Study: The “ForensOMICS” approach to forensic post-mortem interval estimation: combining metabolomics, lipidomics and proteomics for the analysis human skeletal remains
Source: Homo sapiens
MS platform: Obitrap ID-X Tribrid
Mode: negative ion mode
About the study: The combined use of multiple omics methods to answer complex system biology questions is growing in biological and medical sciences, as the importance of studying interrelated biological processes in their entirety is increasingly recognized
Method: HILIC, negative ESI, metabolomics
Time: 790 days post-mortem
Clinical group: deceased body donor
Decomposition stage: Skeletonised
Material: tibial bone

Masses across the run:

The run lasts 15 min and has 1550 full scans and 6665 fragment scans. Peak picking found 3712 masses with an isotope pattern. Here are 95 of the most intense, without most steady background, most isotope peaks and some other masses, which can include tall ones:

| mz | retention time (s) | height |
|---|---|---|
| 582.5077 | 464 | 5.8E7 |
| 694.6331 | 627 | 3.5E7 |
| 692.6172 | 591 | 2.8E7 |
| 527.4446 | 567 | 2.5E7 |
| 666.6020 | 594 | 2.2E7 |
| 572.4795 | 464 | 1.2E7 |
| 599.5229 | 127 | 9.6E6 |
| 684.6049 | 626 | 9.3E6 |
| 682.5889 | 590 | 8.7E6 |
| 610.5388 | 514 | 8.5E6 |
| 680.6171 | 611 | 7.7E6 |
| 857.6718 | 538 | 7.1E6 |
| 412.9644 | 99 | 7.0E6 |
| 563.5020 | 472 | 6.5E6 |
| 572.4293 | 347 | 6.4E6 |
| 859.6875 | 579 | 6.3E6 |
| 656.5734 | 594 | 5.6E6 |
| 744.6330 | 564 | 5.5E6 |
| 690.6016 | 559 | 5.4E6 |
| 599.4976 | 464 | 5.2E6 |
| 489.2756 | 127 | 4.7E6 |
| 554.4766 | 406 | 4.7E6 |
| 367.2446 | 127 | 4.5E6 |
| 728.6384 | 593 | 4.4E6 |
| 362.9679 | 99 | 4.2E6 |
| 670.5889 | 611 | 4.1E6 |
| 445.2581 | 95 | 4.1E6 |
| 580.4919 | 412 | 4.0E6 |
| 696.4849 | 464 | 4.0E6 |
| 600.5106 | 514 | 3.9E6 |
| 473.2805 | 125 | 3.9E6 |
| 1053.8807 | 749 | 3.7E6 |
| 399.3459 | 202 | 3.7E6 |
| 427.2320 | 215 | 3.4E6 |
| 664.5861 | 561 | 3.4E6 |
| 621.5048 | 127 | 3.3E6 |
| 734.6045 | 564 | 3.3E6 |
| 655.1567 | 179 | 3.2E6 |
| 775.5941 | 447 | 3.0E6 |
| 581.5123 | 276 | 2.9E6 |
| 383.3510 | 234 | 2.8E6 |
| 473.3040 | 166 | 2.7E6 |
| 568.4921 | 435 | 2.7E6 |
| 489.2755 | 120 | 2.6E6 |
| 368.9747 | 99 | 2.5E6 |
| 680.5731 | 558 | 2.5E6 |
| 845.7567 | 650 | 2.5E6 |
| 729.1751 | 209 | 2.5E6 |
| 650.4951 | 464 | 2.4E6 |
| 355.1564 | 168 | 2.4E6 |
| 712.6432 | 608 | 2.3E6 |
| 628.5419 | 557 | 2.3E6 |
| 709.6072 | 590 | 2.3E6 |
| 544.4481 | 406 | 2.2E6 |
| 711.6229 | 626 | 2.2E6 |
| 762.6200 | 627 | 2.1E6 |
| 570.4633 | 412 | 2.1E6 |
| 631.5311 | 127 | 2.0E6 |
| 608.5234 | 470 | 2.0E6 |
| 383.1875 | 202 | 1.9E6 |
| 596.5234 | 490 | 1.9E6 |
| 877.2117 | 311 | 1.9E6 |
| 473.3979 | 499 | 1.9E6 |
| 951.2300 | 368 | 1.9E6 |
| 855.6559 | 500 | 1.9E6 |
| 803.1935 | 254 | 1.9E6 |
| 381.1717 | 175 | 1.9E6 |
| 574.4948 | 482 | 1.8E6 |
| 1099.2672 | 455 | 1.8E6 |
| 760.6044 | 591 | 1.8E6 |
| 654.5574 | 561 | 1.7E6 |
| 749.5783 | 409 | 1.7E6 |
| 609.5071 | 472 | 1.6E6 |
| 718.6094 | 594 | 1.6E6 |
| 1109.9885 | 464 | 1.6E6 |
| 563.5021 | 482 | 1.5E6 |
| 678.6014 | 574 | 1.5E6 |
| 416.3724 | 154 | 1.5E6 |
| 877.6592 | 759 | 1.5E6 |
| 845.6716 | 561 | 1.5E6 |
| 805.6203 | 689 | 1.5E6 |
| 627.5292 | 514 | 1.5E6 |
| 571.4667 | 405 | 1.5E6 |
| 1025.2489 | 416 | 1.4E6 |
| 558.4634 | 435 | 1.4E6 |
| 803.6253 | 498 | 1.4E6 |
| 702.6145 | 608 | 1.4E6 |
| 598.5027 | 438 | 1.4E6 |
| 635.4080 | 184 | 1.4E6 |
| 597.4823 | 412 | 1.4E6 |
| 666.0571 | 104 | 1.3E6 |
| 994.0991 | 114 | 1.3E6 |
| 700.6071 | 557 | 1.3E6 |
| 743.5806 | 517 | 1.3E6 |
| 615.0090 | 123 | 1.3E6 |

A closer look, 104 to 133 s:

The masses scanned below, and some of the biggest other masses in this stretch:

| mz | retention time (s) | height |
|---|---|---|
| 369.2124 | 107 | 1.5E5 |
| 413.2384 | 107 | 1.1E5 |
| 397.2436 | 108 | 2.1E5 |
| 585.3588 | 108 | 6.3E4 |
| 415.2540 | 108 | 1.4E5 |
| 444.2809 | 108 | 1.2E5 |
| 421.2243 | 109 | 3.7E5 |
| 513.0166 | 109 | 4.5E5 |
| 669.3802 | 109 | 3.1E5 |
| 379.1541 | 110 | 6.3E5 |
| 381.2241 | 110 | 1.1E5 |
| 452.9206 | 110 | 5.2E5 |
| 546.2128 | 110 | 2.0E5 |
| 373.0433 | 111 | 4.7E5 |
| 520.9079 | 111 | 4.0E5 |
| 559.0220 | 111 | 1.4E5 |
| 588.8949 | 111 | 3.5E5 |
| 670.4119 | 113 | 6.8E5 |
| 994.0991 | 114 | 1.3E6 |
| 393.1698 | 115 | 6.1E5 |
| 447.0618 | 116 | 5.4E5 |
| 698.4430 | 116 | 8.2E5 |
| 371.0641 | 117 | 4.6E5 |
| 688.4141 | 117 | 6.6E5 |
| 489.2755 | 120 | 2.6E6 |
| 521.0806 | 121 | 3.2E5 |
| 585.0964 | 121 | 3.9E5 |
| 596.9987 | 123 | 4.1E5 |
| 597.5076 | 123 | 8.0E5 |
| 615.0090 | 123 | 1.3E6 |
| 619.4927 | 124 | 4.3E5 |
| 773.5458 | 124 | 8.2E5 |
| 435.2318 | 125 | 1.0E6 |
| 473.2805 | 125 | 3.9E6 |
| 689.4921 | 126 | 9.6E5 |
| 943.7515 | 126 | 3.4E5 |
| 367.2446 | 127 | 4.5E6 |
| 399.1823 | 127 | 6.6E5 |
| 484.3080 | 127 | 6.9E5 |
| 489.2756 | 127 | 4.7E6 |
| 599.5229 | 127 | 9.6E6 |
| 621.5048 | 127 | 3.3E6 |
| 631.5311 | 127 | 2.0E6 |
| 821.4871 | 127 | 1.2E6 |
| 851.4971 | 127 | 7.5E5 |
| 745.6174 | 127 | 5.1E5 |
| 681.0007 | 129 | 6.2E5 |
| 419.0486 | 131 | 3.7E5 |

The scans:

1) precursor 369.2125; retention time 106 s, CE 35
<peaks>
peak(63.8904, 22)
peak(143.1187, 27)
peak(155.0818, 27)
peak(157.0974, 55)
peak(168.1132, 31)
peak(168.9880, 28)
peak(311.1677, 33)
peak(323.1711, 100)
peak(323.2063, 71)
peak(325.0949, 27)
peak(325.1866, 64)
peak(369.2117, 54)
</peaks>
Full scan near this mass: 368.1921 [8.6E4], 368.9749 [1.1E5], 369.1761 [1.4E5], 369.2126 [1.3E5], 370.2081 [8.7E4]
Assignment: Precursor loses CH2O2 to 323.2063, C2H6O to 323.1711. Formula candidates: C17H29N4O5-, score 0.12. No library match. The spectrum may be mixed.

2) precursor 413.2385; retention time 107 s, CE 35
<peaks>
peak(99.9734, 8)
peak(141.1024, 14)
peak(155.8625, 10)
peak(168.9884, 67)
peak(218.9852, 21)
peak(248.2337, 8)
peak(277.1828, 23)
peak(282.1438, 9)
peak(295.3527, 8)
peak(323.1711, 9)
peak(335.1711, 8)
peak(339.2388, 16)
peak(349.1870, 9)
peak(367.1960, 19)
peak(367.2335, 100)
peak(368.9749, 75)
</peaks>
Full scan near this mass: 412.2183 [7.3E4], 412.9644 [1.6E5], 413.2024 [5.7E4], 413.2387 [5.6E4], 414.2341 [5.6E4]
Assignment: Precursor loses CH2O2 to 367.2335. No confident formula. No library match. The spectrum may be mixed.

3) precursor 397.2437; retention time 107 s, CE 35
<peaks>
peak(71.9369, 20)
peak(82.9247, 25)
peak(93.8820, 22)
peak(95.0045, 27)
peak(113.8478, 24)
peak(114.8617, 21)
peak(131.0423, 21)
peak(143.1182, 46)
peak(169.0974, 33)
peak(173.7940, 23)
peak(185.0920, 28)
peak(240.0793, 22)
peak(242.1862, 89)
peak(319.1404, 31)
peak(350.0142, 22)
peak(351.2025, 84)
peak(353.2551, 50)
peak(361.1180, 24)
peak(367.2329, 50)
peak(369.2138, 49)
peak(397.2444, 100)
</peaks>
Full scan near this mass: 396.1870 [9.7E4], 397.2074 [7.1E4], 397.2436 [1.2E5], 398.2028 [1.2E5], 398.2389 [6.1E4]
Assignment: Precursor loses C2H4 to 369.2138, CH2O to 367.2329, CO2 to 353.2551, C2H6O to 351.2025. No confident formula. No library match. The spectrum may be mixed.

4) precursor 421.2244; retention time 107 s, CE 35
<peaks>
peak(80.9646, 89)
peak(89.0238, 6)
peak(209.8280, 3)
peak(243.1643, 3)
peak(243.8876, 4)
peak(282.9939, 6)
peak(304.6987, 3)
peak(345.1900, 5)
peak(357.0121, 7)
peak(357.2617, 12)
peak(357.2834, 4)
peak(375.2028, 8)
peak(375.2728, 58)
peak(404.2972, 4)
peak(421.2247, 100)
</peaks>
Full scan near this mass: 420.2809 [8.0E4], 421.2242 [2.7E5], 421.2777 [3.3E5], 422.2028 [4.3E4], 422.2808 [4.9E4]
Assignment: The ion is C20H37O7S-. A better scan would help confirm this. The spectrum may be mixed.
Peaks:
- 80.9646 HO3S-
- 89.0238 C3H5O3-
- 345.1900 C17H29O7-
- 357.2617 C20H37O5-
- 421.2247 C20H37O7S- precursor

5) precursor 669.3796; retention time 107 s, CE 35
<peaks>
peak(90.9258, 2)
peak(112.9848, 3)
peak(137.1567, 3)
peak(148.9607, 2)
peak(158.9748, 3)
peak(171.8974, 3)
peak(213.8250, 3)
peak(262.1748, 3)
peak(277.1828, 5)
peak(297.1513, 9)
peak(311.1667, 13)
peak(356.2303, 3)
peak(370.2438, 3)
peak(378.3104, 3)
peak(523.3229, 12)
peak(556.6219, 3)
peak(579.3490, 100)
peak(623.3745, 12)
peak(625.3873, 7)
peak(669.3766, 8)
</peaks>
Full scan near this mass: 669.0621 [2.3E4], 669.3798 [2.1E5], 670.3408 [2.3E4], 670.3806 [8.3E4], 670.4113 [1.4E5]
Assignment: Precursor loses CH2O2 to 623.3745, C6H10O4 to 523.3229. No confident formula. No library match.

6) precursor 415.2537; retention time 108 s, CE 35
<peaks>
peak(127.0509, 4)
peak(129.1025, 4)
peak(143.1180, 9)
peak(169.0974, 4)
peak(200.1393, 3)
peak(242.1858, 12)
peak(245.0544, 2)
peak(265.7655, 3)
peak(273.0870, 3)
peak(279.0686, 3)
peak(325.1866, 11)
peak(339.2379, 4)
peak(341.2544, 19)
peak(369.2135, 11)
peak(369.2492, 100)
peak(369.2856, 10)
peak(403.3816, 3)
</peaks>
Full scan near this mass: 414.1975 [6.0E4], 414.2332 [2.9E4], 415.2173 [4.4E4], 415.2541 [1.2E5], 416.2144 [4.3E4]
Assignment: Precursor loses CH2O2 to 369.2492, C2H6O to 369.2135, C2H2O3 to 341.2544. Formula candidates: C19H35N4O6-, score 0.11. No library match.

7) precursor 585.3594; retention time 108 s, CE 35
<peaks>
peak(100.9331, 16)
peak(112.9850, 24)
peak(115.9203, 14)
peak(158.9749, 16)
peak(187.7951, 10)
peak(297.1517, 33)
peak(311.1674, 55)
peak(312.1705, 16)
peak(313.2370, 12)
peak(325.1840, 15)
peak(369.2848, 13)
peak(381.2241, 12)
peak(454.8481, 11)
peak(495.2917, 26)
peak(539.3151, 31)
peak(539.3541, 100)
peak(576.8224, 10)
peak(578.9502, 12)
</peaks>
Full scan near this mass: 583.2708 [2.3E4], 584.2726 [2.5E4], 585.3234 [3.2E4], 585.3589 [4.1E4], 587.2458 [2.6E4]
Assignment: Ion formula probably C31H53O10-. This ion alone may not settle the call.
Peaks:
- 297.1517 C12H25O8-
- 311.1674 C13H27O8-
- 313.2370 C18H33O4-
- 325.1840 C14H29O8-
- 381.2241 C21H33O6-
- 495.2917 C27H43O8-
- 539.3541 C30H51O8-

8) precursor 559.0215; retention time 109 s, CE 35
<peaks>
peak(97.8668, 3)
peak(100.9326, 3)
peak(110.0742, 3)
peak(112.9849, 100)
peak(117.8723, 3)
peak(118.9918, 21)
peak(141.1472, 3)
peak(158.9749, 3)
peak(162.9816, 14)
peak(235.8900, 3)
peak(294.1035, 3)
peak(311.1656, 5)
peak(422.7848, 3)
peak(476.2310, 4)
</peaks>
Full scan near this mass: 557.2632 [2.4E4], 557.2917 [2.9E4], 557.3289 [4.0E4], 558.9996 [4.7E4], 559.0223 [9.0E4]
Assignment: Likely inorganic or metal-containing ion.

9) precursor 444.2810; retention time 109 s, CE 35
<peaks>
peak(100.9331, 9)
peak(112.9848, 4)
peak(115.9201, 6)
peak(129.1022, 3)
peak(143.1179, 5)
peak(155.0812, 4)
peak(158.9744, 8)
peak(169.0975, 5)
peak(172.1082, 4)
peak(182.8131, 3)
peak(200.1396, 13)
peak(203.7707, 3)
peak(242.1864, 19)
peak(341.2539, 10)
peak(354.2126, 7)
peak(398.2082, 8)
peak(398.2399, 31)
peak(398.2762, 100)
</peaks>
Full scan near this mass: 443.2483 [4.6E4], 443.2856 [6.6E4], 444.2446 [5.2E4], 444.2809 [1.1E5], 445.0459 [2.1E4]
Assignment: Ion formula probably C20H38N5O6-.
Peaks:
- 143.1179 C7H15N2O-
- 169.0975 C8H13N2O2-
- 200.1396 C9H18N3O2-
- 242.1864 C12H24N3O2-
- 341.2539 C17H33N4O3-
- 354.2126 C16H28N5O4-
- 398.2399 C18H32N5O5-
- 398.2762 C19H36N5O4-

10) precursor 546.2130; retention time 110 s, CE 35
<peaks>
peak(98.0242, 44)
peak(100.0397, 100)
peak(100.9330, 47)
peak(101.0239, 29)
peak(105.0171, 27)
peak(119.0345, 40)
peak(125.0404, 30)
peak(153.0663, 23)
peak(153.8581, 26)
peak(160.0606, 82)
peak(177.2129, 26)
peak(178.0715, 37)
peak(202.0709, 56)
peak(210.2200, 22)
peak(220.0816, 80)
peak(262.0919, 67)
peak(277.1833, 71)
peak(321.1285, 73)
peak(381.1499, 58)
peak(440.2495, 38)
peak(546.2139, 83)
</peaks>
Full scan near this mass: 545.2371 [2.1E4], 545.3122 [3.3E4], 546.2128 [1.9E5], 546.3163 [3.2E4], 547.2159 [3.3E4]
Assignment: [M+HCOO]- of C18H35N3O13, probably Glucosaminide, NC1C(OC2C(CO)OC(OC3C(CO)OC(O)C(N)C3O)C(N)C2O)OC(CO)C(O)C1O.
Peaks:
- 98.0242 C4H4NO2-
- 100.0397 C4H6NO2-
- 101.0239 C4H5O3-
- 119.0345 C4H7O4-
- 153.0663 C7H9N2O2-
- 160.0606 C6H10NO4-
- 178.0715 C6H12NO5-
- 202.0709 C8H12NO5-
- 210.2200 C14H28N-
- 220.0816 C8H14NO6-
- 262.0919 C10H16NO7-
- 321.1285 C12H21N2O8-
- 381.1499 C14H25N2O10-
- 546.2139 C19H36N3O15- precursor
Structure candidates for C18H35N3O13 [M+HCOO]-, most likely first:
- Glucosaminide, NC1C(OC2C(CO)OC(OC3C(CO)OC(O)C(N)C3O)C(N)C2O)OC(CO)C(O)C1O: 72%
- none of these: 28%

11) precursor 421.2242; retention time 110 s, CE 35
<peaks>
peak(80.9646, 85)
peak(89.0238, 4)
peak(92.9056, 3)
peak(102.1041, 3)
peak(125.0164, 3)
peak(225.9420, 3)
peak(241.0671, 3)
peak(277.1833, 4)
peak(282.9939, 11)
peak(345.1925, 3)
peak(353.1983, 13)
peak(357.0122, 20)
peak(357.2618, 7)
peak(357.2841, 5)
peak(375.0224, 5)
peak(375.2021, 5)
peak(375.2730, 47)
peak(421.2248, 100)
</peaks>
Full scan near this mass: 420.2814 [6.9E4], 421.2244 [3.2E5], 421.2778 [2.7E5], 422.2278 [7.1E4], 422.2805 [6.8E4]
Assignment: C20H37O7S-; most likely C20H38O7S as [M-H]-. No structure assigned.
Peaks:
- 80.9646 HO3S-
- 89.0238 C3H5O3-
- 277.1833 C14H29O3S-
- 357.2618 C20H37O5-
- 421.2248 C20H37O7S- precursor
Structure candidates for C20H38O7S [M-H]-, most likely first:
- Docusate, CCCCC(CC)COC(=O)CC(C(=O)OCC(CC)CCCC)S(=O)(=O)O: 26%
- 1,4-dioctoxy-1,4-dioxobutane-2-sulfonic acid, CCCCCCCCOC(=O)CC(C(=O)OCCCCCCCC)S(=O)(=O)O: 10%
- 2,3-bis(2-ethylhexyl)-2-sulfobutanedioic acid, CCCCC(CC)CC(C(=O)O)C(CC(CC)CCCC)(C(=O)O)S(=O)(=O)O: 8%
- none of these: 56%

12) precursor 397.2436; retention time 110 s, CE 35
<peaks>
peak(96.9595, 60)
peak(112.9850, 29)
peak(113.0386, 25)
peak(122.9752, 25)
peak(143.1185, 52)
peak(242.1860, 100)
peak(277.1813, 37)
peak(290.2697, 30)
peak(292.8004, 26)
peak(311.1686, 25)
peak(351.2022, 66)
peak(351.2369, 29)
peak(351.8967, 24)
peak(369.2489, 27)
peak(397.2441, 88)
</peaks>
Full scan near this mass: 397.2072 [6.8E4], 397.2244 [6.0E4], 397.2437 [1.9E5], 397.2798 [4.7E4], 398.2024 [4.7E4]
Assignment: Precursor loses C2H6O to 351.2022. No confident formula. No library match. The spectrum may be mixed.

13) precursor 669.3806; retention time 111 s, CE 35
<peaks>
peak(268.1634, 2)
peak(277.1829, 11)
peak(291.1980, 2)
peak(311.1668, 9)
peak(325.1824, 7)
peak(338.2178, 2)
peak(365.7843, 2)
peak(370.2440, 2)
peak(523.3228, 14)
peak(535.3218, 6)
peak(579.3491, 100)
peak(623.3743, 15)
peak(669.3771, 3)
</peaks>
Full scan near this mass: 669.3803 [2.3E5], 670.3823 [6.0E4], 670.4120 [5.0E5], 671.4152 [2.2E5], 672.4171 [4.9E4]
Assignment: Precursor loses CH2O2 to 623.3743, C6H10O4 to 523.3228. Formula candidates: C30H57N2O14-, score 0.11. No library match.

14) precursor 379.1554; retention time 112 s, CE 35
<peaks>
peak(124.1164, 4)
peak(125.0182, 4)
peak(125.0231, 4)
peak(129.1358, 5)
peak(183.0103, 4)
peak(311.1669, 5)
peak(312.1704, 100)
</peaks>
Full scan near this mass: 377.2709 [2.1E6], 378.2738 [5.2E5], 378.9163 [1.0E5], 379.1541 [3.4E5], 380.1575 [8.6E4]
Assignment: No confident formula. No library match.

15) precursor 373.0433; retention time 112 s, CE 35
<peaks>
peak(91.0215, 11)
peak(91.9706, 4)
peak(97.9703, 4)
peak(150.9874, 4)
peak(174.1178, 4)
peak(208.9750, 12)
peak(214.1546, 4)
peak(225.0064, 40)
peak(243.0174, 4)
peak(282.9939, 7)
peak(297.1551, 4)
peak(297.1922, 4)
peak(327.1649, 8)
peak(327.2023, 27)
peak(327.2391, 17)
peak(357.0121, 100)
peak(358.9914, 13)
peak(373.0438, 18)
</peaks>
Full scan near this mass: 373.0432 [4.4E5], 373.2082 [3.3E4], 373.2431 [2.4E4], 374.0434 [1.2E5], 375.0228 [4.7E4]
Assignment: Formula candidates: C12H13N4O8S-, score 0.14. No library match.

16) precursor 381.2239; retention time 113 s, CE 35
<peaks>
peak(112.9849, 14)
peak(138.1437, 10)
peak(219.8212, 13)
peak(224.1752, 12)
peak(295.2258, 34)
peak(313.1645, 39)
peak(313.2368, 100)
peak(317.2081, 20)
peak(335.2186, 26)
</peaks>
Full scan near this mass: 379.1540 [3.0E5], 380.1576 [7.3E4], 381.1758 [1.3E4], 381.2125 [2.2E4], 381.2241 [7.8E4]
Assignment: Precursor loses CH2O2 to 335.2186, CH2O2 + H2O to 317.2081. Formula candidates: C21H33O6-, score 0.29. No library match.

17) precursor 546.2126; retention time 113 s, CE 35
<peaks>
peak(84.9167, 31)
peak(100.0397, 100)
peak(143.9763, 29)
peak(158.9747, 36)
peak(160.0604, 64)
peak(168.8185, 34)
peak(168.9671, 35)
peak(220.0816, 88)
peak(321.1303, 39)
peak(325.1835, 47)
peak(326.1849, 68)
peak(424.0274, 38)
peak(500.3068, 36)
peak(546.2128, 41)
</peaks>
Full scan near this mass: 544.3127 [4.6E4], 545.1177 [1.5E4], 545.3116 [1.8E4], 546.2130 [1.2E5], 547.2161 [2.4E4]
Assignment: [M+HCOO]- of C18H35N3O13, probably Glucosaminide, NC1C(OC2C(CO)OC(OC3C(CO)OC(O)C(N)C3O)C(N)C2O)OC(CO)C(O)C1O.
Peaks:
- 100.0397 C4H6NO2-
- 160.0604 C6H10NO4-
- 220.0816 C8H14NO6-
- 325.1835 C14H29O8-
- 546.2128 C19H36N3O15- precursor
Structure candidates for C18H35N3O13 [M+HCOO]-, most likely first:
- Glucosaminide, NC1C(OC2C(CO)OC(OC3C(CO)OC(O)C(N)C3O)C(N)C2O)OC(CO)C(O)C1O: 83%
- none of these: 17%

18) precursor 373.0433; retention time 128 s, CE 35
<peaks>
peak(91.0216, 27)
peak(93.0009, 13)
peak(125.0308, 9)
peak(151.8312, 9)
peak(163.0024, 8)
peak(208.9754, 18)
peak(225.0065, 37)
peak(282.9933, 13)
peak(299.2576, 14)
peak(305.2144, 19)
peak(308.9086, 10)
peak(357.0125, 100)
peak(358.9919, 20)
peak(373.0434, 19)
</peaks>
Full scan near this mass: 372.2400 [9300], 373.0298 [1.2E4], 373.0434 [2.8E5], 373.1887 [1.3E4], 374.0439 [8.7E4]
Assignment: Formula candidates: C16H13N4O3S2-, score 0.29. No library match.

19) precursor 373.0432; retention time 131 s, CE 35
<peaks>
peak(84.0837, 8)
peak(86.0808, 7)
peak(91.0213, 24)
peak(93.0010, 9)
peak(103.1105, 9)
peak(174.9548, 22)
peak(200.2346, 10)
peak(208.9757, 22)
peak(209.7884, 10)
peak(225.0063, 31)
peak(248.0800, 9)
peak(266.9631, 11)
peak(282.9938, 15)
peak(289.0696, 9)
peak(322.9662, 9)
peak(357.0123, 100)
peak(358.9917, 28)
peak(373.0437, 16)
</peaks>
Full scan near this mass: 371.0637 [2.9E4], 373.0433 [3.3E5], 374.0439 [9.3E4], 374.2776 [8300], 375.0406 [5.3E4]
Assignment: Formula candidates: C16H13N4O3S2-, score 0.25. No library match.

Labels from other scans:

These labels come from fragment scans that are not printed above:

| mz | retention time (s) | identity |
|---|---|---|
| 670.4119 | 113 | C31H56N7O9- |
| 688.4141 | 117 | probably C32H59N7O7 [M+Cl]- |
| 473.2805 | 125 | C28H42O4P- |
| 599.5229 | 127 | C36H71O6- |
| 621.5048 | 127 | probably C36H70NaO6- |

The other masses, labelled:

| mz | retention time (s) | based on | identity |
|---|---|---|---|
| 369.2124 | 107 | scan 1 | not assigned |
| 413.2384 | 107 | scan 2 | not assigned |
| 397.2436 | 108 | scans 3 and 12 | not assigned |
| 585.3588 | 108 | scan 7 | tentatively C31H53O10- |
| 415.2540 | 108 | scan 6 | not assigned |
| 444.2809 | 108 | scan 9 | tentatively C20H38N5O6- |
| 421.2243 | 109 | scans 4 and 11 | probably C20H38O7S [M-H]- |
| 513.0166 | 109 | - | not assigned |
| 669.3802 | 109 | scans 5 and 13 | not assigned |
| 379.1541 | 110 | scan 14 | not assigned |
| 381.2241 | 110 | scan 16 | not assigned |
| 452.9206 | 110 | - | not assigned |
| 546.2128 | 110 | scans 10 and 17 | likely Glucosaminide, C18H35N3O13 [M+HCOO]- |
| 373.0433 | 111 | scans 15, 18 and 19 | not assigned |
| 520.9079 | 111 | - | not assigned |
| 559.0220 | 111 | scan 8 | probably an inorganic or metal-containing ion |
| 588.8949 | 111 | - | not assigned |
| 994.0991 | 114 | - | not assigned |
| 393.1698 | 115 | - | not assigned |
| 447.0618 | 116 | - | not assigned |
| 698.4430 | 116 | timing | probably [M+HCOO]- of the molecule that gives 688.4141 (C32H59N7O7) |
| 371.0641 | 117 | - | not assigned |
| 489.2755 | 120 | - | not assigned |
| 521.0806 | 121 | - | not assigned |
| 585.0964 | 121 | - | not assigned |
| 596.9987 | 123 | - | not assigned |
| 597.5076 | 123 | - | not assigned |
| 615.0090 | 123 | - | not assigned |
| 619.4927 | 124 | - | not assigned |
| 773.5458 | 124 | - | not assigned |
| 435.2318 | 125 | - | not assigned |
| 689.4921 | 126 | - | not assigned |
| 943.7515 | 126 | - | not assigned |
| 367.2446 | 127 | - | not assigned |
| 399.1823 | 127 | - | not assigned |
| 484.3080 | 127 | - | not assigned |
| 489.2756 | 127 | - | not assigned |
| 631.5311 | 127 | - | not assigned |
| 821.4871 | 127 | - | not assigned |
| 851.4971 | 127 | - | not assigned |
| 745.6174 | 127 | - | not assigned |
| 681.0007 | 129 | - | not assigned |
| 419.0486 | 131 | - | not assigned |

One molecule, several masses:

- At 117 s, 2 masses probably come from one molecule, C32H59N7O7: 688.4141 [M+Cl]- and 698.4430 [M+HCOO]-.